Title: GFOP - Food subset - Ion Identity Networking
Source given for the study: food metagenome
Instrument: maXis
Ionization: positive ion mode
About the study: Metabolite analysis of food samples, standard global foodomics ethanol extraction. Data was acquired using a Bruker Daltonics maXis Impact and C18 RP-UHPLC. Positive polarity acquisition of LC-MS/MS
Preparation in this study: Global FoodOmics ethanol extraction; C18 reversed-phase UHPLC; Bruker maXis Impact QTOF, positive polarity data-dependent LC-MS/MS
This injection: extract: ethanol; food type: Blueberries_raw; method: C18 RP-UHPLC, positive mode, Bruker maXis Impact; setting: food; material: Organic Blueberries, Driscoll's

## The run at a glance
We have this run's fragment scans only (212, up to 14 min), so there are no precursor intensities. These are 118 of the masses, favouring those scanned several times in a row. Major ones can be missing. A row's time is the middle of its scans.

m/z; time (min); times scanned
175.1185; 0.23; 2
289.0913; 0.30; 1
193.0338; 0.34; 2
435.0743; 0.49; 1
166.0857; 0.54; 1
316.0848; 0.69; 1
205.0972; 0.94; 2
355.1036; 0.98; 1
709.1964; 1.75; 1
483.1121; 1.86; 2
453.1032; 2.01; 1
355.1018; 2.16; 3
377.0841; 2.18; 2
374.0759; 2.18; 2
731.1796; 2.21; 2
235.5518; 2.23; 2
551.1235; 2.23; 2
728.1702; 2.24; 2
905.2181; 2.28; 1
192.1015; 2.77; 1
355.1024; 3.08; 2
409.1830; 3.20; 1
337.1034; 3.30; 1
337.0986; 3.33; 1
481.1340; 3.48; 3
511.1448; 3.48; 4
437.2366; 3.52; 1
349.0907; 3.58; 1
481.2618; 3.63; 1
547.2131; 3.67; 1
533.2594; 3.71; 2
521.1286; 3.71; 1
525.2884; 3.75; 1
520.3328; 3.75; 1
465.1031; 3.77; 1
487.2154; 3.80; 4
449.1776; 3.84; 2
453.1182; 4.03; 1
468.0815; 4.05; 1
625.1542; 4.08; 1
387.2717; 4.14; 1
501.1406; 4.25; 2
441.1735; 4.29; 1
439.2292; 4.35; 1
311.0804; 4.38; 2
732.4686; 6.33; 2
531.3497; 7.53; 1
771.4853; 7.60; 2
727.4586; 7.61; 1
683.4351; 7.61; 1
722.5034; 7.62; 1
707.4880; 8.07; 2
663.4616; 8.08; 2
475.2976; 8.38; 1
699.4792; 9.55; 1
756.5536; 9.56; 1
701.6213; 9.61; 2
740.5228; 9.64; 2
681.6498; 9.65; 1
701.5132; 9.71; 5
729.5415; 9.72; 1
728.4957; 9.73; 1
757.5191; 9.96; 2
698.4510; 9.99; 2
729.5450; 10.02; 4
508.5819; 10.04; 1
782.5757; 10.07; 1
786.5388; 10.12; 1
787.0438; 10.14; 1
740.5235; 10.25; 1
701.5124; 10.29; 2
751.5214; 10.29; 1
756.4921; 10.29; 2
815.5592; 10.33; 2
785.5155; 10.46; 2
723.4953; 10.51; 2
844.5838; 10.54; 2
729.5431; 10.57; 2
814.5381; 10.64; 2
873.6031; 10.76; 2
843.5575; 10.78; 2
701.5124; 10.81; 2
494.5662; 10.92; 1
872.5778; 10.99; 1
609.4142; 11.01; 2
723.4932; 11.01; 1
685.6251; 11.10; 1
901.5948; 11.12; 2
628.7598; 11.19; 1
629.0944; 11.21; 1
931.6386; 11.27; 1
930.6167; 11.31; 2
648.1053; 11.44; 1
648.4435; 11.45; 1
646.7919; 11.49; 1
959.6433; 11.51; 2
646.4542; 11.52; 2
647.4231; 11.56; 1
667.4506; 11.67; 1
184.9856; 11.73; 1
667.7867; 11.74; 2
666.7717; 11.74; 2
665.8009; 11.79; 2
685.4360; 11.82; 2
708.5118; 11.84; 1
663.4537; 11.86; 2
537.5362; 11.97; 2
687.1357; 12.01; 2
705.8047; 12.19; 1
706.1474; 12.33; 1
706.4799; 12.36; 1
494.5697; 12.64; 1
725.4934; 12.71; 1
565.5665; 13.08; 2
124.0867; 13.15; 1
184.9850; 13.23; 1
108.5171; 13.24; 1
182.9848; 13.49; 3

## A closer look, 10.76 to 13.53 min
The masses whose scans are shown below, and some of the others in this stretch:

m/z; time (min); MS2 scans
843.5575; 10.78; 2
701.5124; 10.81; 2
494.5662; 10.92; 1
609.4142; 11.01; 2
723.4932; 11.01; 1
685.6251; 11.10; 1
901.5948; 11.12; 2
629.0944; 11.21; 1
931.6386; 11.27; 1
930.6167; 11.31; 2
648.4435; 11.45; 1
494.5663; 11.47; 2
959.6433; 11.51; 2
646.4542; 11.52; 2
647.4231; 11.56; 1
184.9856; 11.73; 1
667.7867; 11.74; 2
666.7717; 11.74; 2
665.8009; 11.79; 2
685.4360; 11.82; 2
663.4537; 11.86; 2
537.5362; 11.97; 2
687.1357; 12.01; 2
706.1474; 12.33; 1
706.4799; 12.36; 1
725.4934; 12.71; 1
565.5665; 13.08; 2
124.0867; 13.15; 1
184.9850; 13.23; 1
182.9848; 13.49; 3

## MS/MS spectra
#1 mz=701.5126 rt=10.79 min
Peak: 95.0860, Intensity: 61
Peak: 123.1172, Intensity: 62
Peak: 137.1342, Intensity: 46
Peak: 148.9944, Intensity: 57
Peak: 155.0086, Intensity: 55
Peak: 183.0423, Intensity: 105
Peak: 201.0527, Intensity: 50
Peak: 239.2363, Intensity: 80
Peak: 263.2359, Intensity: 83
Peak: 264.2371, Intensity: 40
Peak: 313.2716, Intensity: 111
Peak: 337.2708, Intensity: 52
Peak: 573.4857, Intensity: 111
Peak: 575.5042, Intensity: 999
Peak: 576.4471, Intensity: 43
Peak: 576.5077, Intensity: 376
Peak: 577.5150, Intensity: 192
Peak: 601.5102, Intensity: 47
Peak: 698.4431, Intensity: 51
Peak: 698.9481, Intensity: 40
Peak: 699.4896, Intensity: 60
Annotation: Tentatively 1-palmitoyl-2-linoleoyl-glycero-3-phosphoethanol, CCCCCC=CCC=CCCCCCCCC(=O)OC(COC(=O)CCCCCCCCCCCCCCC)COP(=O)(O)OCC or a related isomer (C39H73O8P, [M+H]+). Class: Glycerophospholipids.
Assigned peaks: m/z 577.5150 C37H69O4+; m/z 575.5042 C37H67O4+; m/z 573.4857 C37H65O4+; m/z 313.2716 C19H37O3+; m/z 263.2359 C18H31O+; m/z 239.2363 C16H31O+; m/z 201.0527 C5H14O6P+; m/z 183.0423 C5H12O5P+; m/z 123.1172 C9H15+; m/z 95.0860 C7H11+

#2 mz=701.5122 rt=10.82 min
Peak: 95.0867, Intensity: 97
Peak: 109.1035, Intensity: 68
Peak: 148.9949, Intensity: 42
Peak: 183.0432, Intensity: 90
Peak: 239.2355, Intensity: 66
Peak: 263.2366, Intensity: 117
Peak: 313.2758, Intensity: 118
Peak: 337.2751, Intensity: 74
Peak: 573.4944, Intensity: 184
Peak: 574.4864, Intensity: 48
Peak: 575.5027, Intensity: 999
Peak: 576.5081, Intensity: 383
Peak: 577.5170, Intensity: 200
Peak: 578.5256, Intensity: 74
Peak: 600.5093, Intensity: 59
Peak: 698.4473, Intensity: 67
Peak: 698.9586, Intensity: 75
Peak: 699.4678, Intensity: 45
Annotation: Tentatively CCCCCC=CCC=CCCCCCCCC(=O)OCC(COP(=O)(O)OCC)OC(=O)CCCCCCCCCCCCCCC or a related isomer (C39H73O8P, [M+H]+). Class: Glycerophospholipids.
Assigned peaks: m/z 577.5170 C37H69O4+; m/z 575.5027 C37H67O4+; m/z 263.2366 C18H31O+; m/z 239.2355 C16H31O+; m/z 183.0432 C12H7O2+

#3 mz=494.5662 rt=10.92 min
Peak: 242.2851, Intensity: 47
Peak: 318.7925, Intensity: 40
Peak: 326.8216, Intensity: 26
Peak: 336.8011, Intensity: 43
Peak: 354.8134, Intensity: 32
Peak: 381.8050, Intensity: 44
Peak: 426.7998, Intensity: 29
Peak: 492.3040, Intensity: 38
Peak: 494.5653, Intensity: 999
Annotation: Reads as inorganic or metal-containing ion.

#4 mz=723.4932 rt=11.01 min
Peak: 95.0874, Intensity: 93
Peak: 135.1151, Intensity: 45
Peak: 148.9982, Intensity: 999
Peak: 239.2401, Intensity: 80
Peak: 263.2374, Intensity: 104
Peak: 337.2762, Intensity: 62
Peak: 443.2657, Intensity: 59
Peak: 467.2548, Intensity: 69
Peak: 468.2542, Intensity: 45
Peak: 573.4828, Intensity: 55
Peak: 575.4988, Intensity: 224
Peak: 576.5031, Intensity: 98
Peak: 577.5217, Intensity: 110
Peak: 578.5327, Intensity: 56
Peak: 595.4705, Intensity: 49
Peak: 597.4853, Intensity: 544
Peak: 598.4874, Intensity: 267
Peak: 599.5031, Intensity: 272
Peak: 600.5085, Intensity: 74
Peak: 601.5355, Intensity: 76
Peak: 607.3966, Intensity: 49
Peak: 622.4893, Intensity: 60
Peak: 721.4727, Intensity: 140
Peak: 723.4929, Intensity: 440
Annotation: The ion is C39H73NaO8P+.

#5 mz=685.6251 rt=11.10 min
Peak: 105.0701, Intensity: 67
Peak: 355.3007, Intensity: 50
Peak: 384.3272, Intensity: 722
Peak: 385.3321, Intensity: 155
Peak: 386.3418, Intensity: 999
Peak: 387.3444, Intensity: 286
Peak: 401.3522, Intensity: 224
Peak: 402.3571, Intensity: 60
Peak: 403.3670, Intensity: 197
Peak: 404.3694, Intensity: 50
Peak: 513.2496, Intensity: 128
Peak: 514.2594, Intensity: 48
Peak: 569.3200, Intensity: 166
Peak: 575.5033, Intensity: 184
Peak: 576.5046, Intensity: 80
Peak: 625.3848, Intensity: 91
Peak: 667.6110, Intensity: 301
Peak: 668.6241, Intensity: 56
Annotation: Tentative composition C44H81N2O3+.
Chance of each structure for C44H80N2O3 [M+H]+: 0.26 CCCCCCCCCCCCCCCCCC(=O)NCc1cccc(CNC(=O)CCCCCCCCCCC(O)CCCCCC)c1; 0.74 none of these
Assigned peaks: m/z 667.6110 C44H79N2O2+ (loss of H2O); m/z 403.3670 C26H47N2O+; m/z 401.3522 C26H45N2O+; m/z 386.3418 C26H44NO+; m/z 384.3272 C26H42NO+; m/z 355.3007 C25H39O+; m/z 105.0701 C8H9+

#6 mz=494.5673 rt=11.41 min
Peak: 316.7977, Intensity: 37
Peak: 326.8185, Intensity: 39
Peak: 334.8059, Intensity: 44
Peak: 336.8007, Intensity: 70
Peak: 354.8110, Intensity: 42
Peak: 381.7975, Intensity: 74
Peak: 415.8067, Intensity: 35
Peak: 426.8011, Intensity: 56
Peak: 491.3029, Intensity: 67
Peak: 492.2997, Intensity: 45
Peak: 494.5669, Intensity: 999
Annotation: Reads as inorganic or metal-containing ion.

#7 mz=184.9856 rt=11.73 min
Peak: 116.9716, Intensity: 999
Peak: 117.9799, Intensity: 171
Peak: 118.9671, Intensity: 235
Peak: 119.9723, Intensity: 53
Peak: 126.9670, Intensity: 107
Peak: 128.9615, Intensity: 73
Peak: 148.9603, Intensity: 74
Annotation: Reads as inorganic or metal-containing ion.

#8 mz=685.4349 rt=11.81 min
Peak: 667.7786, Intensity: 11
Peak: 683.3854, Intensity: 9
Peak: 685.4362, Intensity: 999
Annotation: The ion is C42H63NaO4P+. Another ion of the same compound would help confirm this.

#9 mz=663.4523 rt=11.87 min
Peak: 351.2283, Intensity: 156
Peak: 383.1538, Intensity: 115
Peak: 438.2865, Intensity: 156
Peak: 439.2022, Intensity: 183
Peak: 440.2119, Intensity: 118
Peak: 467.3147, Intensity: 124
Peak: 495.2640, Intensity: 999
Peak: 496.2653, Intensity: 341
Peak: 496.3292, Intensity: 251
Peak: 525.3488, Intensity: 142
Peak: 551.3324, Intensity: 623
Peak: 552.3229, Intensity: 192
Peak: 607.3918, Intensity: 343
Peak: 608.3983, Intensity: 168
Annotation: Likely Tris(2,4-di-tert-butylphenyl)phosphate, CC(C)(C)c1ccc(OP(=O)(Oc2ccc(C(C)(C)C)cc2C(C)(C)C)Oc2ccc(C(C)(C)C)cc2C(C)(C)C)c(C(C)(C)C)c1 (C42H63O4P, [M+H]+). Class: Organic phosphoric acids and derivatives.
Chance of each structure for C42H63O4P [M+H]+: 0.81 Tris(2,4-di-tert-butylphenyl)phosphate, CC(C)(C)c1ccc(OP(=O)(Oc2ccc(C(C)(C)C)cc2C(C)(C)C)Oc2ccc(C(C)(C)C)cc2C(C)(C)C)c(C(C)(C)C)c1; 0.19 none of these
Assigned peaks: m/z 608.3983 C38H57O4P+•; m/z 607.3918 C38H56O4P+ (loss of C4H8); m/z 525.3488 C33H50O3P+; m/z 495.2640 C30H40O4P+; m/z 440.2119 C26H33O4P+•; m/z 439.2022 C26H32O4P+; m/z 438.2865 C25H43O4P+•

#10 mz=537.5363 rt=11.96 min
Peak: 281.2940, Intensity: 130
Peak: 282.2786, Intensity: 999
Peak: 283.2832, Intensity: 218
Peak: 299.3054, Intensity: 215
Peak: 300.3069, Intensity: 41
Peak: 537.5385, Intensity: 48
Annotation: Tentatively N-[2-(hexadecanoylamino)ethyl]hexadecanamide, CCCCCCCCCCCCCCCC(=O)NCCNC(=O)CCCCCCCCCCCCCCC or a related isomer (C34H68N2O2, [M+H]+). Class: Fatty Acyls.
Assigned peaks: m/z 537.5385 C34H69N2O2+ precursor; m/z 299.3054 C18H39N2O+; m/z 282.2786 C18H36NO+; m/z 281.2940 C18H37N2+

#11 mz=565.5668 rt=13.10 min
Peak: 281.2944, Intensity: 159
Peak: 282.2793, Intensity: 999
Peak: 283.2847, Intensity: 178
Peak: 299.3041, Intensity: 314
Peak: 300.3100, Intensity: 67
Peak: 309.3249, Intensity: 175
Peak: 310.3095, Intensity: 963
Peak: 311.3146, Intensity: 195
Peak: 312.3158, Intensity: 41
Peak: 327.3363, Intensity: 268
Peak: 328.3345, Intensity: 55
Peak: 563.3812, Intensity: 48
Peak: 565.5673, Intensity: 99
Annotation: Likely N-[2-(hexadecanoylamino)ethyl]octadecanamide, CCCCCCCCCCCCCCCCCC(=O)NCCNC(=O)CCCCCCCCCCCCCCC or a close isomer (C36H72N2O2, [M+H]+). Class: Fatty Acyls.
Assigned peaks: m/z 565.5673 C36H73N2O2+ precursor; m/z 327.3363 C20H43N2O+; m/z 310.3095 C20H40NO+; m/z 309.3249 C20H41N2+; m/z 299.3041 C18H39N2O+; m/z 282.2793 C18H36NO+; m/z 281.2944 C18H37N2+

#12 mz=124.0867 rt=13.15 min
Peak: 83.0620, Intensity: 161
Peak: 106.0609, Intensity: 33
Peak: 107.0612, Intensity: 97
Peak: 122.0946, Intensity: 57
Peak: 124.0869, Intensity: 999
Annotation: The ion is C6H10N3+. A better scan would help confirm this.

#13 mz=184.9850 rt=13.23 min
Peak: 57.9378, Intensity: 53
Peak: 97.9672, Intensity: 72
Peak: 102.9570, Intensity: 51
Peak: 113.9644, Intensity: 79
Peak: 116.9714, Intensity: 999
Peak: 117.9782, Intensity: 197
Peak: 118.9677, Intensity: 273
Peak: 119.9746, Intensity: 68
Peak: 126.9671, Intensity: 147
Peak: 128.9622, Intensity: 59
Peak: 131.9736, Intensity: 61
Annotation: Reads as inorganic or metal-containing ion.

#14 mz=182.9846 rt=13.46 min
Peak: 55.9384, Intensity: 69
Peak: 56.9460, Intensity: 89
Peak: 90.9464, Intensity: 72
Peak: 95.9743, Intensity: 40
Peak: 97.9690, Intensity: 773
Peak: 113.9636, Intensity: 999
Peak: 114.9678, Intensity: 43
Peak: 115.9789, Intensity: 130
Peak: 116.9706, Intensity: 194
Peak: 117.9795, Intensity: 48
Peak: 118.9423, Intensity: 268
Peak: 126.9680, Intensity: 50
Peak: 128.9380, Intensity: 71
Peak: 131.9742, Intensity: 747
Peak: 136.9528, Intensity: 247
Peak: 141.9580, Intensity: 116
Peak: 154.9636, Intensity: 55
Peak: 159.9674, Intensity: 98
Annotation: Reads as inorganic or metal-containing ion.

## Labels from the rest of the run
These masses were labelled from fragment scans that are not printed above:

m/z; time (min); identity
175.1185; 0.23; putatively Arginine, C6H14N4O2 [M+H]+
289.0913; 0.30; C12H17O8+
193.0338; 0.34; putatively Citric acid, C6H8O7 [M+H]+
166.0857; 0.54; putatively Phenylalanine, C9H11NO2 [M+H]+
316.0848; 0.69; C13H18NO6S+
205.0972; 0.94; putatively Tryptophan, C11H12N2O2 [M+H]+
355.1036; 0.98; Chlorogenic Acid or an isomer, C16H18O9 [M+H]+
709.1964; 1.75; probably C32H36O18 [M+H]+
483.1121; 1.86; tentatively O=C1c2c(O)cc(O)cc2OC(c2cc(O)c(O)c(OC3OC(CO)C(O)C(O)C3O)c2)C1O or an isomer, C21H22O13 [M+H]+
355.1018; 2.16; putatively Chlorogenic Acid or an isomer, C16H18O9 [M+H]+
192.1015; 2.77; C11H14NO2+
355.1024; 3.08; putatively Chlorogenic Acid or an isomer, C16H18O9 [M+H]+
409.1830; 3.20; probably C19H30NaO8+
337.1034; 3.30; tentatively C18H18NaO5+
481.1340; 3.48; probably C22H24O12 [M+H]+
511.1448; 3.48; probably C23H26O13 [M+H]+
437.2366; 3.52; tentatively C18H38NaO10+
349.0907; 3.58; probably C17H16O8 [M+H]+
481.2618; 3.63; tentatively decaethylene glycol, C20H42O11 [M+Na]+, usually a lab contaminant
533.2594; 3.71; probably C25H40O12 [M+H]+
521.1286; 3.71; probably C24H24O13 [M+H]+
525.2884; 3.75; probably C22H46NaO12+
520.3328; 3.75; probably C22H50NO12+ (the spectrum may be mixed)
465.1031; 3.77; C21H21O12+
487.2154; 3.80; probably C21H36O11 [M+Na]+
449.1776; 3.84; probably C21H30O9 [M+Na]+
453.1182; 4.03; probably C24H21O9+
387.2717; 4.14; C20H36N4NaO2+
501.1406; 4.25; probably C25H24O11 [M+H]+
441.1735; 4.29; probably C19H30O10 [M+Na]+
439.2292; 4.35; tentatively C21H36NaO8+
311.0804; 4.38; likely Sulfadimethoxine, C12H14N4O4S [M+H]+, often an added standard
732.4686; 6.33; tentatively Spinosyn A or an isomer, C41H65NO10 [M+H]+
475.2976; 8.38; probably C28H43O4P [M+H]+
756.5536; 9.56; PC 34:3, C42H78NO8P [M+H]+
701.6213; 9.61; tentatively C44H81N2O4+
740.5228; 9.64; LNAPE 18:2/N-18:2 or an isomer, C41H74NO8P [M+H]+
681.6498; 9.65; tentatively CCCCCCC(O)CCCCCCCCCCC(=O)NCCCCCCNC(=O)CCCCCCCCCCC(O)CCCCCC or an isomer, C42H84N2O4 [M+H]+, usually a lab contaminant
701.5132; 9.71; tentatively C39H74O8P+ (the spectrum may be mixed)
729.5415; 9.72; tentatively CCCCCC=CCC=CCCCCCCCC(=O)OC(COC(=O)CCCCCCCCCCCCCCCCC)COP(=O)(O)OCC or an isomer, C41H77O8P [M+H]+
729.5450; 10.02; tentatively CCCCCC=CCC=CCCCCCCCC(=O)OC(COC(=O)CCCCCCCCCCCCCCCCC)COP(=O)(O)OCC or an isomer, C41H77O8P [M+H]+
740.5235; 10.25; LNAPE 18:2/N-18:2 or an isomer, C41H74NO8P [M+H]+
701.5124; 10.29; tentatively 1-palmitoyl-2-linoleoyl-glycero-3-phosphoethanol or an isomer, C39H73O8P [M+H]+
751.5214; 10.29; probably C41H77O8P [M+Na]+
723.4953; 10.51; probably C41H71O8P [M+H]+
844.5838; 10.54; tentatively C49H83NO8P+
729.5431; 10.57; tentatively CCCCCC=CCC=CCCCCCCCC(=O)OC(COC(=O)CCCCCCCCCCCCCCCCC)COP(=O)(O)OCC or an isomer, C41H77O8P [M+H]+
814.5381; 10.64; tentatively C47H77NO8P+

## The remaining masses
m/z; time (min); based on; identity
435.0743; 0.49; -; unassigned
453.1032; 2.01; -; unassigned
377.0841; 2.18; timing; probably [M+Na]+ of the molecule that gives 355.1018 (putatively Chlorogenic Acid or an isomer)
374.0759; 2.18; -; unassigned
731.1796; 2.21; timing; probably [2M+Na]+ of the molecule that gives 355.1018 (putatively Chlorogenic Acid or an isomer)
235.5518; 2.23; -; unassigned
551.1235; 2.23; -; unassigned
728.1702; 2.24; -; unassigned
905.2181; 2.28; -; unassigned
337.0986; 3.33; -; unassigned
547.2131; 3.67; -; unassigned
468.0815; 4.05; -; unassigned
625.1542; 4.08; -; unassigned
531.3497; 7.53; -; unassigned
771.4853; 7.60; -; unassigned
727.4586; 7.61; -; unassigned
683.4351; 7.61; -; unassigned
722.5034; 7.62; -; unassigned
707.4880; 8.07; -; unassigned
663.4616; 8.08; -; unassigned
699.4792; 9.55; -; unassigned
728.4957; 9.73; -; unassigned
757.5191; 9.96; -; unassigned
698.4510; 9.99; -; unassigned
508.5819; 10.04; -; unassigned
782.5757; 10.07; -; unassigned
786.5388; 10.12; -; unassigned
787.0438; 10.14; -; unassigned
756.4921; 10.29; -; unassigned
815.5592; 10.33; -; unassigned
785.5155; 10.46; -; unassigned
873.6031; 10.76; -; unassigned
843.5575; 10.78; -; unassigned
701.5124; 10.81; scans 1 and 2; tentatively 1-palmitoyl-2-linoleoyl-glycero-3-phosphoethanol or an isomer, C39H73O8P [M+H]+
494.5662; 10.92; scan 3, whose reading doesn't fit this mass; unassigned
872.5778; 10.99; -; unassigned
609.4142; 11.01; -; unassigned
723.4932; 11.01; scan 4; probably C39H73NaO8P+
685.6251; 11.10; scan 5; tentatively C44H81N2O3+
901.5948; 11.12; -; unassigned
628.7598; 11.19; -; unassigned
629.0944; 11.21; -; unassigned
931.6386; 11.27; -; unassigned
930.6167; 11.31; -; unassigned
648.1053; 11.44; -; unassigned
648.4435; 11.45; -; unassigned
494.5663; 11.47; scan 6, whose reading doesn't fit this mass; unassigned
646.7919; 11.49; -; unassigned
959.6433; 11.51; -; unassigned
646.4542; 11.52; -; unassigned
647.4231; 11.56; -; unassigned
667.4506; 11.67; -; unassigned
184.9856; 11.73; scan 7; probably an inorganic or metal-containing ion
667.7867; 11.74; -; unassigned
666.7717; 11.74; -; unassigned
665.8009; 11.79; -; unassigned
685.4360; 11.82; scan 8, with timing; probably [M+Na]+ of the molecule that gives 663.4537 (likely Tris(2,4-di-tert-butylphenyl)phosphate), usually a lab contaminant
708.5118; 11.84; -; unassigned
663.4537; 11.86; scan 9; likely Tris(2,4-di-tert-butylphenyl)phosphate, C42H63O4P [M+H]+, usually a lab contaminant
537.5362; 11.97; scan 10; tentatively N-[2-(hexadecanoylamino)ethyl]hexadecanamide or an isomer, C34H68N2O2 [M+H]+, usually a lab contaminant
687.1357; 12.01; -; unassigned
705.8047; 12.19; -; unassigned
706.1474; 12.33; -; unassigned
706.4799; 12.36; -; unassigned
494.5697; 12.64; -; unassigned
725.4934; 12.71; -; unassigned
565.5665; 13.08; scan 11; likely N-[2-(hexadecanoylamino)ethyl]octadecanamide or an isomer, C36H72N2O2 [M+H]+, usually a lab contaminant
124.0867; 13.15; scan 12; probably C6H10N3+
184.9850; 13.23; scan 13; probably an inorganic or metal-containing ion
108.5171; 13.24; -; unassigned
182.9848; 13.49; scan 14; probably an inorganic or metal-containing ion

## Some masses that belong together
- At 2.16 min, 3 masses probably come from one molecule, putatively Chlorogenic Acid or an isomer (C16H18O9): 355.1018 [M+H]+, 377.0841 [M+Na]+ and 731.1796 [2M+Na]+.
- At 11.86 min, 2 masses probably come from one molecule, likely Tris(2,4-di-tert-butylphenyl)phosphate (C42H63O4P), usually a lab contaminant: 663.4537 [M+H]+ and 685.4360 [M+Na]+.